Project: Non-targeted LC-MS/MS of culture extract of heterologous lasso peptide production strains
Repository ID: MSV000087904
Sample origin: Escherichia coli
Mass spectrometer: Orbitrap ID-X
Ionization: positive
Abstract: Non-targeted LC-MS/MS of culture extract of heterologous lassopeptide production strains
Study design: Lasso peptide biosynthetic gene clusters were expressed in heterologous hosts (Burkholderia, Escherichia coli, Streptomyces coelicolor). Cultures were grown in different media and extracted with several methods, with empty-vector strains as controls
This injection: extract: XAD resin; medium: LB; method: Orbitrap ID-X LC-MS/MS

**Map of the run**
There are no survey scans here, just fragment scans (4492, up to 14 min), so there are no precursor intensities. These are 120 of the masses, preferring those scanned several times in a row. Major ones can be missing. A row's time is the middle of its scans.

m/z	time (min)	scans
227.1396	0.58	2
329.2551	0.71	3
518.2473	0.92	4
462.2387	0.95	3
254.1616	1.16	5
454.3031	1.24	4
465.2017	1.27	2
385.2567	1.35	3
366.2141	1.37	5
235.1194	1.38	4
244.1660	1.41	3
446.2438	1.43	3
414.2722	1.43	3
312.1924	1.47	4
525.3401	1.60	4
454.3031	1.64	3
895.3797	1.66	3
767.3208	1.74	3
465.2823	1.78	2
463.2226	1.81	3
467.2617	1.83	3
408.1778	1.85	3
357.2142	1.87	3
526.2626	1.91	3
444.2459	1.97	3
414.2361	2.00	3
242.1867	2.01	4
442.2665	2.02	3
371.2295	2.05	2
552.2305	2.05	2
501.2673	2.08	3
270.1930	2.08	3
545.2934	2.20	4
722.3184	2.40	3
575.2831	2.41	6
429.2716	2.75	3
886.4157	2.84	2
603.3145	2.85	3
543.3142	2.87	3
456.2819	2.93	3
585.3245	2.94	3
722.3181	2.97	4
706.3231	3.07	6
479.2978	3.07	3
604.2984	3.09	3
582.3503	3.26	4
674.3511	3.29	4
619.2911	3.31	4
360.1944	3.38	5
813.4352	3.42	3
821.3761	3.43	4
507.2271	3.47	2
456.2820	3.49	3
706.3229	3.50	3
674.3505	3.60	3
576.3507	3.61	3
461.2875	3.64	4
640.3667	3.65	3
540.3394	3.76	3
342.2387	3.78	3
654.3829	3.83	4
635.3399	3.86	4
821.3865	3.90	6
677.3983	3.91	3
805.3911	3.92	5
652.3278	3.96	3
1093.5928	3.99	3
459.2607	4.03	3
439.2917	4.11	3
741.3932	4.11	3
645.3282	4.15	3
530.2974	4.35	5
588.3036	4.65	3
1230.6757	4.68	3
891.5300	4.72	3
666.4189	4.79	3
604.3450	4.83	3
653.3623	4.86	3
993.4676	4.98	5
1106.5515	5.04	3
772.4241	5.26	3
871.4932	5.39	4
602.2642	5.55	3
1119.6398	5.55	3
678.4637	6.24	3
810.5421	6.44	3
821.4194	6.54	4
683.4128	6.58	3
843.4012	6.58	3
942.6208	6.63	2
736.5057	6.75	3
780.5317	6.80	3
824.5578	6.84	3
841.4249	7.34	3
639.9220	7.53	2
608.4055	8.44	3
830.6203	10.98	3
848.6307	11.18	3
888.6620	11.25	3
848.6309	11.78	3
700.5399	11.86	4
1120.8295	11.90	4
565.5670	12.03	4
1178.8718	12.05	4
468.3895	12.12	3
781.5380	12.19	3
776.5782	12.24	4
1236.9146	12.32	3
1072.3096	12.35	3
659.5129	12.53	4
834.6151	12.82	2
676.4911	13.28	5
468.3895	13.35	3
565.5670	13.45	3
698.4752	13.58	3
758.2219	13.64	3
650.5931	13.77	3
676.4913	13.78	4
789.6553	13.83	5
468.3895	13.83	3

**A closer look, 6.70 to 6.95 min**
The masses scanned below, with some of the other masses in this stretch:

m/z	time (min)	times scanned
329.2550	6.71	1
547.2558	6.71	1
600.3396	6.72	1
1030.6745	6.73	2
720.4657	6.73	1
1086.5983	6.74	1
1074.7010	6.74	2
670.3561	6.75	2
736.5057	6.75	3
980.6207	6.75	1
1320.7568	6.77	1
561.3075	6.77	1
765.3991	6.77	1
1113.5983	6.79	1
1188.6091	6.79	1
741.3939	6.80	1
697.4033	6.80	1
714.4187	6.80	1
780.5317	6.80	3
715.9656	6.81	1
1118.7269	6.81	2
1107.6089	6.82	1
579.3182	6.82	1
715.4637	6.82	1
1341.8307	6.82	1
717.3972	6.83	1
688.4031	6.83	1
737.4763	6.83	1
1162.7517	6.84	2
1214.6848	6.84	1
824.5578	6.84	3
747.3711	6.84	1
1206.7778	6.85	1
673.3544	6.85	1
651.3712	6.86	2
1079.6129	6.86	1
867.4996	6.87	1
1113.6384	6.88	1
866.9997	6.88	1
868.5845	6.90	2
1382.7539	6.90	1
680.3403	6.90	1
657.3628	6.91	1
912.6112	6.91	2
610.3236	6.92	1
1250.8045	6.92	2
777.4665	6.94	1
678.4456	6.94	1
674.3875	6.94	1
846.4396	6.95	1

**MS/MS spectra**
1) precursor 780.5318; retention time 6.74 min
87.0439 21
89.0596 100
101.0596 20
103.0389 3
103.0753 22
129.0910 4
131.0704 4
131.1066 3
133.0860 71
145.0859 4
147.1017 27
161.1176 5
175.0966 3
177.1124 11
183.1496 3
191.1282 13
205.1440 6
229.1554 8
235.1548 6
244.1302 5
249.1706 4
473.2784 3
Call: Tentative composition C36H78NO16+. Estimated probability 0.65.
Peak assignments: 249.1706: C12H25O5+ | 235.1548: C11H23O5+ | 205.1440: C10H21O4+ | 191.1282: C9H19O4+ | 177.1124: C8H17O4+ | 161.1176: C8H17O3+ | 147.1017: C7H15O3+ | 133.0860: C6H13O3+ | 131.0704: C6H11O3+ | 129.0910: C7H13O2+ | 103.0753: C5H11O2+ | 101.0596: C5H9O2+ | 89.0596: C4H9O2+ | 87.0439: C4H7O2+

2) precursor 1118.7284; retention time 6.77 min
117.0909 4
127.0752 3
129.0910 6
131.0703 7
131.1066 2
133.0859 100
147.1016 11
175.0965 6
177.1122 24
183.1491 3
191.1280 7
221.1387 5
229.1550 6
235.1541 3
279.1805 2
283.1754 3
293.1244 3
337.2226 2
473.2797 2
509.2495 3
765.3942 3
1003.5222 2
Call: By mass alone: 147.1016 C7H15O3+, 133.0859 C6H13O3+, 131.0703 C6H11O3+, 129.0910 C7H13O2+.

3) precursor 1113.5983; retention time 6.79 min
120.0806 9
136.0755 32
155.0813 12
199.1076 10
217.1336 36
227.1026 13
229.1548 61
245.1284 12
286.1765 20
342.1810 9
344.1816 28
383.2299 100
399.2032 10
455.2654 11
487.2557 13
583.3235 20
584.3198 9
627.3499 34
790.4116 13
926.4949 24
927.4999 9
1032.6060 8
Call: By mass alone: 155.0813 C7H11N2O2+, 136.0755 C8H10NO+, 120.0806 C8H10N+.

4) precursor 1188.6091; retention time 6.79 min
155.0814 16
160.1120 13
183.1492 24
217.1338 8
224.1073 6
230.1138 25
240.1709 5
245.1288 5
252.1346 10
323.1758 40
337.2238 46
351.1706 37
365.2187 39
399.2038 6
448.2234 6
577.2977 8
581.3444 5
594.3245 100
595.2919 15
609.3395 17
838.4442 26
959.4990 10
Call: By mass alone: 160.1120 C11H14N+, 155.0814 C7H11N2O2+.

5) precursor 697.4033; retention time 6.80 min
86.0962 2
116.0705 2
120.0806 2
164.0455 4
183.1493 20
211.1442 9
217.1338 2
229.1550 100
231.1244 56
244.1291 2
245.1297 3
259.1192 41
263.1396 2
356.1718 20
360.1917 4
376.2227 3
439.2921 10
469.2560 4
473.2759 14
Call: Tentative composition C35H53N8O7+. Estimated probability 0.53.
Peak assignments: 259.1192: C13H15N4O2+ | 231.1244: C12H15N4O+ | 229.1550: C11H21N2O3+ | 211.1442: C11H19N2O2+ | 183.1493: C10H19N2O+

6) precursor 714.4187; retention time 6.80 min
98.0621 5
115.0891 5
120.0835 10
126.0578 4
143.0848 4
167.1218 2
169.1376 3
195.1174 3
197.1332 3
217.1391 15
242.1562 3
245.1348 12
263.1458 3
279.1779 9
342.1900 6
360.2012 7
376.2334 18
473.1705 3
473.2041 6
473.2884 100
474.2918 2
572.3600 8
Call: Likely formula C36H55N7O8 ([M+H]+, ion C36H56N7O8+). Estimated probability 0.87. Likely class: Polypeptides. A better scan would help confirm this.
Peak assignments: 473.2041: C23H29N4O7+ | 360.2012: C17H30NO7+ | 279.1779: C9H23N6O4+ | 245.1348: C8H17N6O3+

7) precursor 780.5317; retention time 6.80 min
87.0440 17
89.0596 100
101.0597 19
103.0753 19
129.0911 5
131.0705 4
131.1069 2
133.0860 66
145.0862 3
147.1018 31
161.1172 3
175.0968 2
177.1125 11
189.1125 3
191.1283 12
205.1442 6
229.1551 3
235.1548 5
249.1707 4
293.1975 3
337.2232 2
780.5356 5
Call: Tentative composition C36H78NO16+. Estimated probability 0.65.
Peak assignments: 780.5356: precursor | 249.1707: C12H25O5+ | 235.1548: C11H23O5+ | 205.1442: C10H21O4+ | 191.1283: C9H19O4+ | 177.1125: C8H17O4+ | 147.1018: C7H15O3+ | 133.0860: C6H13O3+ | 129.0911: C7H13O2+ | 103.0753: C5H11O2+ | 101.0597: C5H9O2+ | 89.0596: C4H9O2+ | 87.0440: C4H7O2+

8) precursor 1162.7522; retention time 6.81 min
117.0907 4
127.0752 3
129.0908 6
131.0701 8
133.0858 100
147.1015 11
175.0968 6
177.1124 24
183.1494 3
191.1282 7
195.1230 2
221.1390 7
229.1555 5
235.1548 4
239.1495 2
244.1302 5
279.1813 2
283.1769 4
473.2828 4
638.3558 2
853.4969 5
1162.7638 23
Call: By mass alone: 147.1015 C7H15O3+, 133.0858 C6H13O3+, 131.0701 C6H11O3+, 129.0908 C7H13O2+.

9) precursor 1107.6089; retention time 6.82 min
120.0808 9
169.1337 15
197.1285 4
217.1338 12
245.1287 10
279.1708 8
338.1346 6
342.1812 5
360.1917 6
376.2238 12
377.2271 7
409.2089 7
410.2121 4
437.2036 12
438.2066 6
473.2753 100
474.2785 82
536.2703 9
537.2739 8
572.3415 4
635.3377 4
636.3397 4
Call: By mass alone: 169.1337 C9H17N2O+, 120.0808 C8H10N+.

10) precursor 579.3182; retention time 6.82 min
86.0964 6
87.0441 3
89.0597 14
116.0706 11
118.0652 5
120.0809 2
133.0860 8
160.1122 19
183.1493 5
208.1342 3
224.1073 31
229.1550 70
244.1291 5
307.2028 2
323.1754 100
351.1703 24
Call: Ranked ion formulas (unconfirmed): C32H43N4O6+ 0.13. By mass alone: 160.1122 C11H14N+, 133.0860 C6H13O3+, 116.0706 C5H10NO2+, 89.0597 C4H9O2+, 86.0964 C5H12N+.

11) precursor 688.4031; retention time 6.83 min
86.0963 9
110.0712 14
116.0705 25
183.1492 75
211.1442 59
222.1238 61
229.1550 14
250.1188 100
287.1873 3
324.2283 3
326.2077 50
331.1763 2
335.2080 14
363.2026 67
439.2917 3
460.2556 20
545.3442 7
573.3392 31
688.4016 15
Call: Tentative composition C34H54N7O8+. Estimated probability 0.54.
Peak assignments: 688.4016: precursor | 573.3392: C29H45N6O6+ | 545.3442: C28H45N6O5+ | 460.2556: C23H34N5O5+ | 335.2080: C17H27N4O3+ | 250.1188: C12H16N3O3+ | 229.1550: C11H21N2O3+ | 222.1238: C11H16N3O2+ | 211.1442: C11H19N2O2+ | 183.1492: C10H19N2O+ | 116.0705: C5H10NO2+ | 110.0712: C5H8N3+ | 86.0963: C5H12N+

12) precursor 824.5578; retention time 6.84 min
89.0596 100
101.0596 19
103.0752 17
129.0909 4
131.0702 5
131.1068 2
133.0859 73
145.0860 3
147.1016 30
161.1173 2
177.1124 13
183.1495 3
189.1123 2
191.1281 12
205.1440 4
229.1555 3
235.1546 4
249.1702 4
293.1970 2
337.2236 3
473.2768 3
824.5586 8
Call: By mass alone: 147.1016 C7H15O3+, 133.0859 C6H13O3+, 103.0752 C5H11O2+, 101.0596 C5H9O2+, 89.0596 C4H9O2+.

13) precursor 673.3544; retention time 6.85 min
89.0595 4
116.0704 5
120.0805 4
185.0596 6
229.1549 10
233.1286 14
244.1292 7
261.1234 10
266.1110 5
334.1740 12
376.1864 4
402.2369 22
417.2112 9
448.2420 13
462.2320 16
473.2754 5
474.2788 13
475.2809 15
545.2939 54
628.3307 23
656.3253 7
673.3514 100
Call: Likely formula C31H50N6O9 ([M+Na]+, ion C31H50N6NaO9+). Another ion of the same compound would help confirm this. Estimated probability 0.84.
Peak assignments: 673.3514: precursor | 656.3253: C31H47N5NaO9+ (loss of NH3) | 628.3307: C30H47N5NaO8+ (loss of CH3NO) | 474.2788: C20H41N3NaO8+ | 462.2320: C20H33N5NaO6+ | 402.2369: C20H33N3NaO4+ | 376.1864: C19H26N3O5+ | 334.1740: C15H25N3NaO4+ | 266.1110: C10H17N3NaO4+ | 261.1234: C14H17N2O3+ | 244.1292: C10H18N3O4+ | 233.1286: C13H17N2O2+ | 229.1549: C11H21N2O3+ | 185.0596: C12H9O2+ | 120.0805: C8H10N+ | 116.0704: C5H10NO2+

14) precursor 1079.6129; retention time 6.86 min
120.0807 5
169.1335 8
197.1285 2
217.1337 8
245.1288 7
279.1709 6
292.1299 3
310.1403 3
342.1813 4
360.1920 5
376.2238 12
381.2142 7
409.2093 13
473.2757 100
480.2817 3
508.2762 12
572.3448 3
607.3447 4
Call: By mass alone: 169.1335 C9H17N2O+, 120.0807 C8H10N+.

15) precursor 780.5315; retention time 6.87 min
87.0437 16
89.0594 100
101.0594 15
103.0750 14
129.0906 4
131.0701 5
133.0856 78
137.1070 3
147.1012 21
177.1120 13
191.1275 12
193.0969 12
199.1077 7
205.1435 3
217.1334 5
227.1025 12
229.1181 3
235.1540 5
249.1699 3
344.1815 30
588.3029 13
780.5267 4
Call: Tentative composition C36H78NO16+. Estimated probability 0.65.
Peak assignments: 780.5267: precursor | 344.1815: C17H28O7+• | 235.1540: C11H23O5+ | 191.1275: C9H19O4+ | 177.1120: C8H17O4+ | 147.1012: C7H15O3+ | 133.0856: C6H13O3+ | 131.0701: C6H11O3+ | 129.0906: C7H13O2+ | 103.0750: C5H11O2+ | 101.0594: C5H9O2+ | 89.0594: C4H9O2+ | 87.0437: C4H7O2+

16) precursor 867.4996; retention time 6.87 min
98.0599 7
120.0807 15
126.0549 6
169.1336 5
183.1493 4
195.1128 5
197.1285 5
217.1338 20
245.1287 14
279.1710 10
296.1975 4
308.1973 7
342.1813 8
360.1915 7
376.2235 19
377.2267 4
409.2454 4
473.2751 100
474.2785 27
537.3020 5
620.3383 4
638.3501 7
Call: By mass alone: 169.1336 C9H17N2O+, 126.0549 C6H8NO2+, 120.0807 C8H10N+, 98.0599 C5H8NO+.

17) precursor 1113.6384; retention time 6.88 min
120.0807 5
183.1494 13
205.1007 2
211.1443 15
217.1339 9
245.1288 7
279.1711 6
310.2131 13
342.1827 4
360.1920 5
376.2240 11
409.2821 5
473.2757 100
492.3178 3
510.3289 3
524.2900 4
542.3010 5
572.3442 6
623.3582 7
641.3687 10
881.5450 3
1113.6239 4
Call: Tentative composition C62H89N4O14+. Estimated probability 0.56.
Peak assignments: 1113.6239: precursor | 376.2240: C20H30N3O4+ | 360.1920: C19H26N3O4+ | 310.2131: C16H28N3O3+ | 279.1711: C15H23N2O3+ | 245.1288: C14H17N2O2+ | 217.1339: C13H17N2O+ | 211.1443: C11H19N2O2+ | 183.1494: C10H19N2O+ | 120.0807: C8H10N+

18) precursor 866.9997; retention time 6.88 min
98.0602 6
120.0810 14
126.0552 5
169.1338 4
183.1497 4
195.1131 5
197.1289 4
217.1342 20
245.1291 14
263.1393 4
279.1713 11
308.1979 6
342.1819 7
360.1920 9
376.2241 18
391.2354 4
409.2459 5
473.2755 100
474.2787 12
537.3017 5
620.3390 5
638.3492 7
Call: By mass alone: 126.0552 C6H8NO2+, 120.0810 C8H10N+, 98.0602 C5H8NO+.

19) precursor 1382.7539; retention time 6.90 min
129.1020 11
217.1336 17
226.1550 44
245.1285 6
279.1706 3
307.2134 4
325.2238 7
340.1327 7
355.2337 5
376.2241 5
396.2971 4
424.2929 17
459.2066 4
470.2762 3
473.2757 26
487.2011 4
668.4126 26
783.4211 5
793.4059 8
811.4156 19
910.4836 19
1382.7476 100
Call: By mass alone: 129.1020 C6H13N2O+.

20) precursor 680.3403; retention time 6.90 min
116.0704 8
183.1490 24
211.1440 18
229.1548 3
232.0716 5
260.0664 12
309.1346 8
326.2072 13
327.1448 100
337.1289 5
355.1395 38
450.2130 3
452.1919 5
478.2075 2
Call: Tentative composition C34H46N7O8+. Estimated probability 0.58.
Peak assignments: 452.1919: C23H26N5O5+ | 326.2072: C16H28N3O4+ | 309.1346: C17H17N4O2+ | 260.0664: C12H10N3O4+ | 232.0716: C11H10N3O3+ | 211.1440: C11H19N2O2+ | 183.1490: C10H19N2O+ | 116.0704: C5H10NO2+

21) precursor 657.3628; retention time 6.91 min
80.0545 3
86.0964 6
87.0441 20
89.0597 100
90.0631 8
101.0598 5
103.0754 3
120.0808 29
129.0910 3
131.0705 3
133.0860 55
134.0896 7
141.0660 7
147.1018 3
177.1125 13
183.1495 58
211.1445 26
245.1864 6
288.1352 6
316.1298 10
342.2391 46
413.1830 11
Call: By mass alone: 141.0660 C6H9N2O2+, 133.0860 C6H13O3+, 120.0808 C8H10N+, 89.0597 C4H9O2+, 87.0441 C4H7O2+, 86.0964 C5H12N+.

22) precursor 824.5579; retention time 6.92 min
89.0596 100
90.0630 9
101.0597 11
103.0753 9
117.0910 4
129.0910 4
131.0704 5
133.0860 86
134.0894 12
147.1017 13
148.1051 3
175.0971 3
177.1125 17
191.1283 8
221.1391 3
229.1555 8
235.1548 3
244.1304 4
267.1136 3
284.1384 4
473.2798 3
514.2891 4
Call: By mass alone: 147.1017 C7H15O3+, 133.0860 C6H13O3+, 103.0753 C5H11O2+, 101.0597 C5H9O2+, 89.0596 C4H9O2+.

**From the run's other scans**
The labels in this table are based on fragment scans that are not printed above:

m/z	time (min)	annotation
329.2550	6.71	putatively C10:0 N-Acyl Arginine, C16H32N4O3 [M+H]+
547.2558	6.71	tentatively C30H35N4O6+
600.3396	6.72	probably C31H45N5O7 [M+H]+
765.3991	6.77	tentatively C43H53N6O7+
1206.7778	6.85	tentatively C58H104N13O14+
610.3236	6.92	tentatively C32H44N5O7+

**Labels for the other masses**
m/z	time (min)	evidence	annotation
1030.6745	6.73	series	probably an ethoxylated polymer, in a series 44.026 Da apart in neutral mass
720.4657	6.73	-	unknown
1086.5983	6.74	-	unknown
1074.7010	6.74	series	probably an ethoxylated polymer, in a series 44.026 Da apart in neutral mass
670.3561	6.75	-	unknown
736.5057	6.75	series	probably an ethoxylated polymer, in a series 44.026 Da apart in neutral mass
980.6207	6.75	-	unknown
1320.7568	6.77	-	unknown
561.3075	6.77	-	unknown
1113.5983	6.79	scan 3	unknown
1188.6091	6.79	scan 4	unknown
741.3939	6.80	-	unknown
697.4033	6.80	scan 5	tentatively C35H53N8O7+
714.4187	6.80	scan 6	probably C36H55N7O8 [M+H]+
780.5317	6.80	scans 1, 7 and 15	tentatively C36H78NO16+, in a PEG-type series, so probably a contaminant
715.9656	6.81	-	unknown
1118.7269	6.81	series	probably an ethoxylated polymer, in a series 44.026 Da apart in neutral mass
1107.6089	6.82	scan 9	unknown
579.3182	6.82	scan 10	unknown
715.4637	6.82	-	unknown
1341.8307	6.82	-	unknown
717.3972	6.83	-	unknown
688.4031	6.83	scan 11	tentatively C34H54N7O8+
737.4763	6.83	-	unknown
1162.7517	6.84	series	probably an ethoxylated polymer, in a series 44.026 Da apart in neutral mass
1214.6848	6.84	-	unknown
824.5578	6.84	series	probably an ethoxylated polymer, in a series 44.026 Da apart in neutral mass
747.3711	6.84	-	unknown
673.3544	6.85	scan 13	probably C31H50N6O9 [M+Na]+
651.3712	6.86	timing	probably [M+H]+ of the molecule that gives 673.3544 (C31H50N6O9)
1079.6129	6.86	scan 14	unknown
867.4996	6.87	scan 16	unknown
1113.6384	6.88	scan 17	tentatively C62H89N4O14+
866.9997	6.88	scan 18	unknown
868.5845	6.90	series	probably an ethoxylated polymer, in a series 44.026 Da apart in neutral mass
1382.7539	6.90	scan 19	unknown
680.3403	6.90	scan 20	tentatively C34H46N7O8+
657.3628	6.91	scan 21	unknown
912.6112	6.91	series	probably an ethoxylated polymer, in a series 44.026 Da apart in neutral mass
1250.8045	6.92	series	probably an ethoxylated polymer, in a series 44.026 Da apart in neutral mass
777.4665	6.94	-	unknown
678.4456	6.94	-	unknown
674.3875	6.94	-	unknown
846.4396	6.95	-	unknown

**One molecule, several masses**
- At 6.85 min, 2 masses probably come from one molecule, C31H50N6O9: 673.3544 [M+Na]+ and 651.3712 [M+H]+.